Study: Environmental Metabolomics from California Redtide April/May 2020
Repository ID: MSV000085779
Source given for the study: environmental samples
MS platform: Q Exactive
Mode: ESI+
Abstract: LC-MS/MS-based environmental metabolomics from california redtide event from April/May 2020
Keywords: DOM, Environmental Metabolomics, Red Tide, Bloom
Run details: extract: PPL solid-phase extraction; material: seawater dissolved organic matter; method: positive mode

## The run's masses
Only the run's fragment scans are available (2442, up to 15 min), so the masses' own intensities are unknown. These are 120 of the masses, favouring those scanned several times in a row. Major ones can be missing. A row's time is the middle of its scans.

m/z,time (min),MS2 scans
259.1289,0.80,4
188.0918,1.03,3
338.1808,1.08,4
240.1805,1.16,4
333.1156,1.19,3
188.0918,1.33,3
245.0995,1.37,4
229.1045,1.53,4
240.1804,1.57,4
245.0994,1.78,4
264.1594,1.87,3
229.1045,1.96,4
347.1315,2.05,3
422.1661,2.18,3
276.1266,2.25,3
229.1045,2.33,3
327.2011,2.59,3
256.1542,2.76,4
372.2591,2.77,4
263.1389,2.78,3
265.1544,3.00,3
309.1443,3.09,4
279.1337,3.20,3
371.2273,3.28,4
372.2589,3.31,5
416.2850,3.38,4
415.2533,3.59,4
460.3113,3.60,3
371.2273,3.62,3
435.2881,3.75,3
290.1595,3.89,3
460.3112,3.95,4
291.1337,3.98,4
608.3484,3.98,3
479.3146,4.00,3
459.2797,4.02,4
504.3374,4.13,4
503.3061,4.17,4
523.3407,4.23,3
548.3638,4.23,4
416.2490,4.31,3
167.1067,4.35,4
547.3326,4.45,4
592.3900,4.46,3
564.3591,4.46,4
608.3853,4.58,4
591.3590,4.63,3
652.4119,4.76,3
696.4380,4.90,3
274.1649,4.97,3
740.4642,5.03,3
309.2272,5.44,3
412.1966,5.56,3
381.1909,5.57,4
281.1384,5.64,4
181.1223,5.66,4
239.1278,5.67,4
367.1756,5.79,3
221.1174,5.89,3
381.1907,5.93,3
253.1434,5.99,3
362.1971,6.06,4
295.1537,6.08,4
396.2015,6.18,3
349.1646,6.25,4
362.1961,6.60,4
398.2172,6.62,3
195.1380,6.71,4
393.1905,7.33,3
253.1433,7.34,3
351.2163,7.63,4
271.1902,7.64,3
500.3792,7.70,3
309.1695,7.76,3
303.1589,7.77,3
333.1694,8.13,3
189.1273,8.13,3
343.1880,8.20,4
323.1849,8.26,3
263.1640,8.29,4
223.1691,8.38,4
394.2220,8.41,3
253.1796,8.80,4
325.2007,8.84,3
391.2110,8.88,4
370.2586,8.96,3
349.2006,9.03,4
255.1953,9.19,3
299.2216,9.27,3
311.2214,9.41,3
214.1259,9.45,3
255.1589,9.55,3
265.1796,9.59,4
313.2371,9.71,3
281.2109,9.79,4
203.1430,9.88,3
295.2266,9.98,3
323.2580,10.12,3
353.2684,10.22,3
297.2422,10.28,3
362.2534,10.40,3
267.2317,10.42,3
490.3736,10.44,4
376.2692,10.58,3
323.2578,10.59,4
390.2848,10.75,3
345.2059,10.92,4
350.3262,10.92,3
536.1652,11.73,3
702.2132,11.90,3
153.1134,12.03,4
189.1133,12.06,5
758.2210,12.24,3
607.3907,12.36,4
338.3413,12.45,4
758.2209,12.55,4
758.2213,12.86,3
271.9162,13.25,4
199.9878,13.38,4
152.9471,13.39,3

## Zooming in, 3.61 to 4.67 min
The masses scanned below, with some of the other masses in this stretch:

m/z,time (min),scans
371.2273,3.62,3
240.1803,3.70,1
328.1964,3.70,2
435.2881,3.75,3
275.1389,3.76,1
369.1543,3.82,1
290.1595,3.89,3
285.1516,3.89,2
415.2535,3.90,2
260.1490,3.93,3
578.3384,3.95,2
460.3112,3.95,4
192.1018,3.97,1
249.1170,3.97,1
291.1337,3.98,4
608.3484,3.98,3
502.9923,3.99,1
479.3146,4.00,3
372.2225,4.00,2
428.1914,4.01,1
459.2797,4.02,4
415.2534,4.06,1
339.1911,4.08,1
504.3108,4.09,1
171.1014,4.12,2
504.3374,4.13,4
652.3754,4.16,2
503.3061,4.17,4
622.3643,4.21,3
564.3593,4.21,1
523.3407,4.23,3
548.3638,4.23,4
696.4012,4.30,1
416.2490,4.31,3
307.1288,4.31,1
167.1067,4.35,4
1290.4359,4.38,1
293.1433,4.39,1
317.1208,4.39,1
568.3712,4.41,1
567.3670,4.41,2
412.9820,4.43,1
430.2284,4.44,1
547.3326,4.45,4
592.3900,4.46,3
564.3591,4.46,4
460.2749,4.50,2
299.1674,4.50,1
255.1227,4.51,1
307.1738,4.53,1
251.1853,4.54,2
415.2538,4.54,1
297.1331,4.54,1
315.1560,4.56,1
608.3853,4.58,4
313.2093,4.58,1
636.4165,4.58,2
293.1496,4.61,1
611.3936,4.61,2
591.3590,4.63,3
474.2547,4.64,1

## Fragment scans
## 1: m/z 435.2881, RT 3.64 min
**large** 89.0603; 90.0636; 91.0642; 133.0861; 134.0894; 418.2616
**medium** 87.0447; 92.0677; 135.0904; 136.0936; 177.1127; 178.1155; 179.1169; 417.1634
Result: Low-mass fragments fit 89.0603 C4H9O2+, 87.0447 C4H7O2+. No formula scored well. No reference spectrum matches.

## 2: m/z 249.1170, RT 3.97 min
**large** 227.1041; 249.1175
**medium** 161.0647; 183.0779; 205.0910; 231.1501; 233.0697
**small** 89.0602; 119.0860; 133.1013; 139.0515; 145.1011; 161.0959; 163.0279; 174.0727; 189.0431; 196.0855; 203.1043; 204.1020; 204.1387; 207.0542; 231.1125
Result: Low-mass fragments fit 119.0860 C9H11+, 89.0602 C4H9O2+. No formula scored well. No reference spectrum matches.

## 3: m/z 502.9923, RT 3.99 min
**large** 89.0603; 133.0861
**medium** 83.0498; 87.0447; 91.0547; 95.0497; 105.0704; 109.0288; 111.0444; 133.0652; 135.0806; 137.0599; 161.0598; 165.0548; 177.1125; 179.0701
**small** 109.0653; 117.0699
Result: Low-mass fragments fit 111.0444 C6H7O2+, 109.0288 C6H5O2+, 105.0704 C8H9+, 95.0497 C6H7O+, 91.0547 C7H7+, 89.0603 C4H9O2+, 87.0447 C4H7O2+, 83.0498 C5H7O+. No formula scored well. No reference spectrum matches.

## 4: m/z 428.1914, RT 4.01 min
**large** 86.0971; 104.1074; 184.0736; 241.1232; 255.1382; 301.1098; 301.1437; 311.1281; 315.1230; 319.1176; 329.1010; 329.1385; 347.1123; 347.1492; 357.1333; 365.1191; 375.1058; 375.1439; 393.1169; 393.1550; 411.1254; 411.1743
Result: Losses from the precursor: H2O + NH3 to 393.1550. Low-mass fragments fit 104.1074 C5H14NO+, 86.0971 C5H12N+. No formula scored well. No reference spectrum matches.

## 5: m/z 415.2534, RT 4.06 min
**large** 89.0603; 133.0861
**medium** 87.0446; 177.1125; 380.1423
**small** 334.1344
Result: [M+H]+ of C18H38O10, probably Nonaethylene glycol, OCCOCCOCCOCCOCCOCCOCCOCCOCCO. Likely class: Organooxygen compounds.
Fragment ions: 87.0446: C4H7O2+ | 89.0603: C4H9O2+ (piece *CCOCCO) | 177.1125: C8H17O4+ (piece *CCOCCOCCOCCO)
Structure candidates for C18H38O10 [M+H]+, most likely first: Nonaethylene glycol, OCCOCCOCCOCCOCCOCCOCCOCCOCCO 88% | other 12%

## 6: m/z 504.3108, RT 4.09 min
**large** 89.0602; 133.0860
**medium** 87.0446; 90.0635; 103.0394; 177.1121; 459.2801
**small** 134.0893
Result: Tentatively undecaethylene glycol, OCCOCCOCCOCCOCCOCCOCCOCCOCCOCCOCCO (C22H46O12, [M+H]+). What was isolated is the M+1 isotope of that ion.

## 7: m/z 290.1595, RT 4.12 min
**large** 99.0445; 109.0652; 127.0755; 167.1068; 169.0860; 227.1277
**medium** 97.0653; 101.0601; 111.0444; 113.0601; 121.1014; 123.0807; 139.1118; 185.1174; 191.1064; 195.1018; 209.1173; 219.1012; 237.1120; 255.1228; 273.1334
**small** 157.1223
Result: C13H24NO6+; most likely C13H20O6 as [M+NH4]+. No structure assigned.
Fragment ions: 97.0653: C6H9O+ | 99.0445: C5H7O2+ | 101.0601: C5H9O2+ | 109.0652: C7H9O+ | 111.0444: C6H7O2+ | 113.0601: C6H9O2+ | 127.0755: C7H11O2+ | 139.1118: C9H15O+ | 157.1223: C9H17O2+ | 167.1068: C10H15O2+ | 169.0860: C9H13O3+ | 185.1174: C10H17O3+ | 191.1064: C12H15O2+ | 195.1018: C11H15O3+ | 209.1173: C12H17O3+ | 227.1277: C12H19O4+ loss of CH5NO2 | 255.1228: C13H19O5+ loss of H2O + NH3 | 273.1334: C13H21O6+ loss of NH3
Structure candidates for C13H20O6 [M+NH4]+, most likely first: 6,8-dioxotridecanedioic acid, O=C(O)CCCCC(=O)CC(=O)CCCCC(=O)O 5% | CCC1CC(=O)OC(C)CC(=O)OC(C)CC(=O)O1 3% | CC(C)(CC(=O)CC(=O)CC(C)(C)C(=O)O)C(=O)O (in silico) 3% | other 89%

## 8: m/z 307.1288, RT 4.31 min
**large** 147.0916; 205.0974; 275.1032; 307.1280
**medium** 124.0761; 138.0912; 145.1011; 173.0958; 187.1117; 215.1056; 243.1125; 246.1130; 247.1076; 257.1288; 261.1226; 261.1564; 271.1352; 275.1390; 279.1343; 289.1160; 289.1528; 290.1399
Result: Losses from the precursor: CO to 279.1343, CH4O to 275.1032. Low-mass fragments fit 124.0761 C7H10NO+. No formula scored well. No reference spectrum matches.

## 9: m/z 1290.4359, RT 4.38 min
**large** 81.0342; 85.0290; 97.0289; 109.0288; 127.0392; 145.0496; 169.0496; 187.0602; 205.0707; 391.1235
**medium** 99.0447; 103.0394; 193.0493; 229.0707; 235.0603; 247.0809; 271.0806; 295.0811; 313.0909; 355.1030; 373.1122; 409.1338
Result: Low-mass fragments fit 127.0392 C6H7O3+, 109.0288 C6H5O2+, 103.0394 C4H7O3+, 99.0447 C5H7O2+, 97.0289 C5H5O2+, 85.0290 C4H5O2+, 81.0342 C5H5O+. No formula scored well. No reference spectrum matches.

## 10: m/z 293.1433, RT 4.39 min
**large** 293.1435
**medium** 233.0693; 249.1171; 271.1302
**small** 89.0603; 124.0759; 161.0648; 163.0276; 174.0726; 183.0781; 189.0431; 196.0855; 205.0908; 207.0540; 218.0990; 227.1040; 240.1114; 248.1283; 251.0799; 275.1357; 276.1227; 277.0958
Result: Likely calcium adduct ion: CaC15H25O3+.

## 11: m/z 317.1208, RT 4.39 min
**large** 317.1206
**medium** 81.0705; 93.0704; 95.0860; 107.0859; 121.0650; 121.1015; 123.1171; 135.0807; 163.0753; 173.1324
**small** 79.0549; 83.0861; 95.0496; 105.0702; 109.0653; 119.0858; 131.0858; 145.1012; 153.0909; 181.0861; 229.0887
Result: Low-mass fragments fit 131.0858 C10H11+, 123.1171 C9H15+, 121.0650 C8H9O+, 119.0858 C9H11+, 109.0653 C7H9O+, 107.0859 C8H11+, 105.0702 C8H9+, 95.0860 C7H11+, 95.0496 C6H7O+, 93.0704 C7H9+, 83.0861 C6H11+, 81.0705 C6H9+, 79.0549 C6H7+. Formula candidates: C12H22NaO8+ 0.19; C18H21O3S+ 0.16. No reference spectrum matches.

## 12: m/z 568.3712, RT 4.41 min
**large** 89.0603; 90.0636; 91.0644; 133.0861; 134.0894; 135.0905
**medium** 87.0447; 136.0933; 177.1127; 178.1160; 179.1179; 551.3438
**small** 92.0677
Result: Best ion formula, uncertain: C27H54NO11+. This spectrum alone may not be enough to confirm it.
Fragment ions: 87.0447: C4H7O2+ | 89.0603: C4H9O2+ | 177.1127: C8H17O4+ | 551.3438: C27H51O11+ loss of NH3

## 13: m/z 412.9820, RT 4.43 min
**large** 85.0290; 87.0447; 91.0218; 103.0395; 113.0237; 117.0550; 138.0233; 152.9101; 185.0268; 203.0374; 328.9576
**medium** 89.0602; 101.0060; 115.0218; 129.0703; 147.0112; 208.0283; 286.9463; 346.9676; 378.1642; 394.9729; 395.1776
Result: Reads as metal adduct ion.

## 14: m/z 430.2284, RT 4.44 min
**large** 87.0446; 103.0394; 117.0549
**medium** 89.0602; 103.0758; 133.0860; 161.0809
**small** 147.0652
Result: [M+NH4]+ of C17H32O11, probably COC(=O)COCCOCCOCCOCCOCCOCCOCC(=O)O. Likely class: Carboxylic acids and derivatives.
Fragment ions: 87.0446: C4H7O2+ | 89.0602: C4H9O2+ | 103.0394: C4H7O3+ | 103.0758: C5H11O2+ | 117.0549: C5H9O3+ (piece *CCOCC(=O)OC) | 147.0652: C6H11O4+ | 161.0809: C7H13O4+ (piece *CCOCCOCC(=O)OC)
Structure candidates for C17H32O11 [M+NH4]+, most likely first: COC(=O)COCCOCCOCCOCCOCCOCCOCC(=O)O 74% | other 26%

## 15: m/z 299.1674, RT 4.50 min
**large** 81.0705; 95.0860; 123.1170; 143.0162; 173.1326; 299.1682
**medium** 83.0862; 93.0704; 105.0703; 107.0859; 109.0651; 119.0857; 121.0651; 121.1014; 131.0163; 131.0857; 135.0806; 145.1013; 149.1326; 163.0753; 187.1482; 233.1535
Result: Best ion formula, uncertain: C16H27O3S+.
Fragment ions: 81.0705: C6H9+ | 83.0862: C6H11+ | 93.0704: C7H9+ | 95.0860: C7H11+ | 105.0703: C8H9+ | 107.0859: C8H11+ | 109.0651: C7H9O+ | 119.0857: C9H11+ | 121.0651: C8H9O+ | 123.1170: C9H15+ | 131.0163: C5H7O2S+ | 131.0857: C10H11+ | 143.0162: C6H7O2S+ | 149.1326: C11H17+ | 163.0753: C10H11O2+ | 173.1326: C13H17+ | 187.1482: C14H19+ | 233.1535: C15H21O2+ | 299.1682: C16H27O3S+ (precursor)

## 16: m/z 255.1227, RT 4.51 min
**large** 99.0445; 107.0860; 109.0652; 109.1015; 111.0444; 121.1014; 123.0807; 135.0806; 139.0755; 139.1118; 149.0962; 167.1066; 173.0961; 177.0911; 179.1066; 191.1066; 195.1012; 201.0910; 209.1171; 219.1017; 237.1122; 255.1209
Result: Losses from the precursor: H2O to 237.1122, 2 H2O to 219.1017, CH2O2 to 209.1171, CH2O2 + H2O to 191.1066. Low-mass fragments fit 149.0962 C10H13O+, 139.1118 C9H15O+, 111.0444 C6H7O2+, 109.1015 C8H13+, 109.0652 C7H9O+, 107.0860 C8H11+, 99.0445 C5H7O2+. No formula scored well. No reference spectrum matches.

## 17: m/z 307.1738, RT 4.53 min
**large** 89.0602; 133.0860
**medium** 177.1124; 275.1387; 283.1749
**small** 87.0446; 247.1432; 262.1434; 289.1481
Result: Low-mass fragments fit 89.0602 C4H9O2+. No formula scored well. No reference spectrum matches.

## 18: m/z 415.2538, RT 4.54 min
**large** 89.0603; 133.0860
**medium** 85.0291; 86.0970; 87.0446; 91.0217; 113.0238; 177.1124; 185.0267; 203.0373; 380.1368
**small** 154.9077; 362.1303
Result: [M+H]+ of C18H38O10, probably Nonaethylene glycol, OCCOCCOCCOCCOCCOCCOCCOCCOCCO.
Fragment ions: 85.0291: C4H5O2+ | 87.0446: C4H7O2+ | 89.0603: C4H9O2+ (piece *CCOCCO) | 113.0238: C5H5O3+ | 177.1124: C8H17O4+ (piece *CCOCCOCCOCCO)
Structure candidates for C18H38O10 [M+H]+, most likely first: Nonaethylene glycol, OCCOCCOCCOCCOCCOCCOCCOCCOCCO 83% | OCCOCCOCCOCCOCCOCC(O)CCC(CO)(CO)CO 3% | other 14%

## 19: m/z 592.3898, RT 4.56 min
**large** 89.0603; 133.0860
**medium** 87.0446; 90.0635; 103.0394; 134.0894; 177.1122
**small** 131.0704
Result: C26H58NO13+; most likely C26H54O13 as [M+NH4]+. No structure assigned.
Fragment ions: 87.0446: C4H7O2+ | 89.0603: C4H9O2+ | 103.0394: C4H7O3+ | 131.0704: C6H11O3+ | 177.1122: C8H17O4+
Structure candidates for C26H54O13 [M+NH4]+, most likely first: CCOCCOCCOCCOCCOCCOCCOCCOCCOCCOCCOCCOCCO 43% | OCCOCCOCCOCCOCCOCCCCOCCOCCOCCOCCOCCOCCO 5% | other 52%

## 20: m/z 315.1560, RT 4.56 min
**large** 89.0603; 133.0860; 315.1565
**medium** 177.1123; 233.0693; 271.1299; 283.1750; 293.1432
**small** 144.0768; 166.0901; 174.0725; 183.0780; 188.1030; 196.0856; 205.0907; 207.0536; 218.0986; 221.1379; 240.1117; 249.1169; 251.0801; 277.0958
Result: Low-mass fragments fit 144.0768 C5H10N3O2+, 89.0603 C4H9O2+. No formula scored well. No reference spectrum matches.

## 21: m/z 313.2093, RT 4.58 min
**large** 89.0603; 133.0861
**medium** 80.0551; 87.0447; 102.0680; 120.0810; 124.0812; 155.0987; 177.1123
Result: Low-mass fragments fit 89.0603 C4H9O2+, 87.0447 C4H7O2+. No formula scored well. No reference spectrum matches.

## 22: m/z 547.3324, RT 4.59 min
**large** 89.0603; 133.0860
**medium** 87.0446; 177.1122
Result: [M+H]+ of C24H50O13, probably dodecaethylene glycol, OCCOCCOCCOCCOCCOCCOCCOCCOCCOCCOCCOCCO. Likely class: Organooxygen compounds.
Fragment ions: 87.0446: C4H7O2+ | 89.0603: C4H9O2+ (piece *CCOCCO) | 177.1122: C8H17O4+ (piece *CCOCCOCCOCCO)
Structure candidates for C24H50O13 [M+H]+, most likely first: dodecaethylene glycol, OCCOCCOCCOCCOCCOCCOCCOCCOCCOCCOCCOCCO 84% | other 16%

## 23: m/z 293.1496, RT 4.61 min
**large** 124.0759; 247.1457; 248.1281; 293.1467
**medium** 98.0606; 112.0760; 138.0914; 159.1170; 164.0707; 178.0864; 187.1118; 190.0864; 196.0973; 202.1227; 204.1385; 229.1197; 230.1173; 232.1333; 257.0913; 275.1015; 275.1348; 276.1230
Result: Losses from the precursor: CH3NO to 248.1281, CH2O2 to 247.1457. Low-mass fragments fit 159.1170 C12H15+, 138.0914 C8H12NO+, 124.0759 C7H10NO+, 112.0760 C6H10NO+, 98.0606 C5H8NO+. No formula scored well. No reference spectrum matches.

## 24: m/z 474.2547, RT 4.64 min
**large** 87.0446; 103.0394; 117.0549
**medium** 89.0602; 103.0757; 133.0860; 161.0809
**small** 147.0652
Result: [M+NH4]+ of C19H36O12, probably COC(=O)COCCOCCOCCOCCOCCOCCOCCOCC(=O)O. Likely class: Carboxylic acids and derivatives.
Fragment ions: 87.0446: C4H7O2+ | 89.0602: C4H9O2+ | 103.0394: C4H7O3+ | 103.0757: C5H11O2+ | 117.0549: C5H9O3+ (piece *CCOCC(=O)OC) | 147.0652: C6H11O4+ | 161.0809: C7H13O4+ (piece *CCOCCOCC(=O)OC)
Structure candidates for C19H36O12 [M+NH4]+, most likely first: COC(=O)COCCOCCOCCOCCOCCOCCOCCOCC(=O)O 72% | other 28%

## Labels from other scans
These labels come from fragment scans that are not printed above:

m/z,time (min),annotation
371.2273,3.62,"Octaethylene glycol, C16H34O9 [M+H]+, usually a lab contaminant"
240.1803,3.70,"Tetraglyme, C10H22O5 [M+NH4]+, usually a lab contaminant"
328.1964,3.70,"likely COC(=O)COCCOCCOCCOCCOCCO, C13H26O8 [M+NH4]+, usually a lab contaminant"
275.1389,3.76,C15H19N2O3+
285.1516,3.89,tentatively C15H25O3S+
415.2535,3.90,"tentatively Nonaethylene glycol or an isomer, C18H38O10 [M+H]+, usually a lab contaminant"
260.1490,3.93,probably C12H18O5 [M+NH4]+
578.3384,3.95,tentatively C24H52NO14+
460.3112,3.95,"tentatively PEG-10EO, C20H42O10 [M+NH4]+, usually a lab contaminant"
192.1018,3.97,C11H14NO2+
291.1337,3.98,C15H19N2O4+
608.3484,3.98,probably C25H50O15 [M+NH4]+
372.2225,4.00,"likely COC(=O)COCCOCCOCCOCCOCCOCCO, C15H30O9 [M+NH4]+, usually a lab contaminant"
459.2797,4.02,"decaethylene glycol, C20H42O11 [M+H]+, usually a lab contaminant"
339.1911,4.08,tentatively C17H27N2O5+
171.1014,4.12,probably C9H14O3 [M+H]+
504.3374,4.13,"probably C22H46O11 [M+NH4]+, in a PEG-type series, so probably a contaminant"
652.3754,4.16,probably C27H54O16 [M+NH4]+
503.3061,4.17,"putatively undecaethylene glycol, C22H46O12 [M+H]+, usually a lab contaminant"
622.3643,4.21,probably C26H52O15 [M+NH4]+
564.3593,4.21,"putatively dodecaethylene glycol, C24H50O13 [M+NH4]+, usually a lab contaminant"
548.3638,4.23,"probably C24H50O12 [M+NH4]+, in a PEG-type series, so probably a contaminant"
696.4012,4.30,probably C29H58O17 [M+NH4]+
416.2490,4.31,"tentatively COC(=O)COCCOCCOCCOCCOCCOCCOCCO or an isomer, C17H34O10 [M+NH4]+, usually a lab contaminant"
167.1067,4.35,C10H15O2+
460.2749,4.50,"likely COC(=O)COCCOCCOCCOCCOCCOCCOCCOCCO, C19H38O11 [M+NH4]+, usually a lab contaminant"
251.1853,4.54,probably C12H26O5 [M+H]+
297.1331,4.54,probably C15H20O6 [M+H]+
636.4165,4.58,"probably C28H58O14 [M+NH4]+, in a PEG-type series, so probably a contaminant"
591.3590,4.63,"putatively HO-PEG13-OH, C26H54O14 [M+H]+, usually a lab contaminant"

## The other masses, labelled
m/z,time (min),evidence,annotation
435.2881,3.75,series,"likely an ethoxylated polymer, in a series with steps of C2H4O"
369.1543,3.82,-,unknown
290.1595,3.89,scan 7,probably C13H20O6 [M+NH4]+
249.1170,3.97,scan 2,unknown
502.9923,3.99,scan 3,unknown
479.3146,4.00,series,"likely an ethoxylated polymer, in a series with steps of C2H4O"
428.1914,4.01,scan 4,unknown
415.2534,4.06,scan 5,"likely Nonaethylene glycol, C18H38O10 [M+H]+, usually a lab contaminant"
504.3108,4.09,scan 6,perhaps an isotope peak of C22H47O12+
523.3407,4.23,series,"likely an ethoxylated polymer, in a series with steps of C2H4O"
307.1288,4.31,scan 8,unknown
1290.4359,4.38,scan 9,unknown
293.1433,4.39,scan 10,probably a calcium adduct ion
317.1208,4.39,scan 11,unknown
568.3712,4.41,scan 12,tentatively C27H54NO11+
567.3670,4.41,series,"likely an ethoxylated polymer, in a series with steps of C2H4O"
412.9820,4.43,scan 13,probably a metal adduct ion
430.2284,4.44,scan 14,"likely COC(=O)COCCOCCOCCOCCOCCOCCOCC(=O)O, C17H32O11 [M+NH4]+, usually a lab contaminant"
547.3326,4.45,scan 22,"likely dodecaethylene glycol, C24H50O13 [M+H]+, usually a lab contaminant"
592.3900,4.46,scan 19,"probably C26H54O13 [M+NH4]+, in a PEG-type series, so probably a contaminant"
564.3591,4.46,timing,"probably [M+NH4]+ of the molecule that gives 547.3326 (likely dodecaethylene glycol), usually a lab contaminant"
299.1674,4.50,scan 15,tentatively C16H27O3S+
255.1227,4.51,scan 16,unknown
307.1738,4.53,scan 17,unknown
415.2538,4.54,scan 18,"likely Nonaethylene glycol, C18H38O10 [M+H]+, usually a lab contaminant"
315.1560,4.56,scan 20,unknown
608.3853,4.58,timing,"probably [M+NH4]+ of the molecule that gives 591.3590 (putatively HO-PEG13-OH), usually a lab contaminant"
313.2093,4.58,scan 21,unknown
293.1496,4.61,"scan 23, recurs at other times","unknown (perhaps background, or a peak's tail)"
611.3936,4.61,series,"likely an ethoxylated polymer, in a series with steps of C2H4O"
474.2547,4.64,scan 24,"likely COC(=O)COCCOCCOCCOCCOCCOCCOCCOCC(=O)O, C19H36O12 [M+NH4]+, usually a lab contaminant"

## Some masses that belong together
- At 4.45 min, 2 masses probably come from one molecule, likely dodecaethylene glycol (C24H50O13), usually a lab contaminant: 547.3326 [M+H]+ and 564.3591 [M+NH4]+.
- At 4.63 min, 2 masses probably come from one molecule, putatively HO-PEG13-OH (C26H54O14), usually a lab contaminant: 591.3590 [M+H]+ and 608.3853 [M+NH4]+.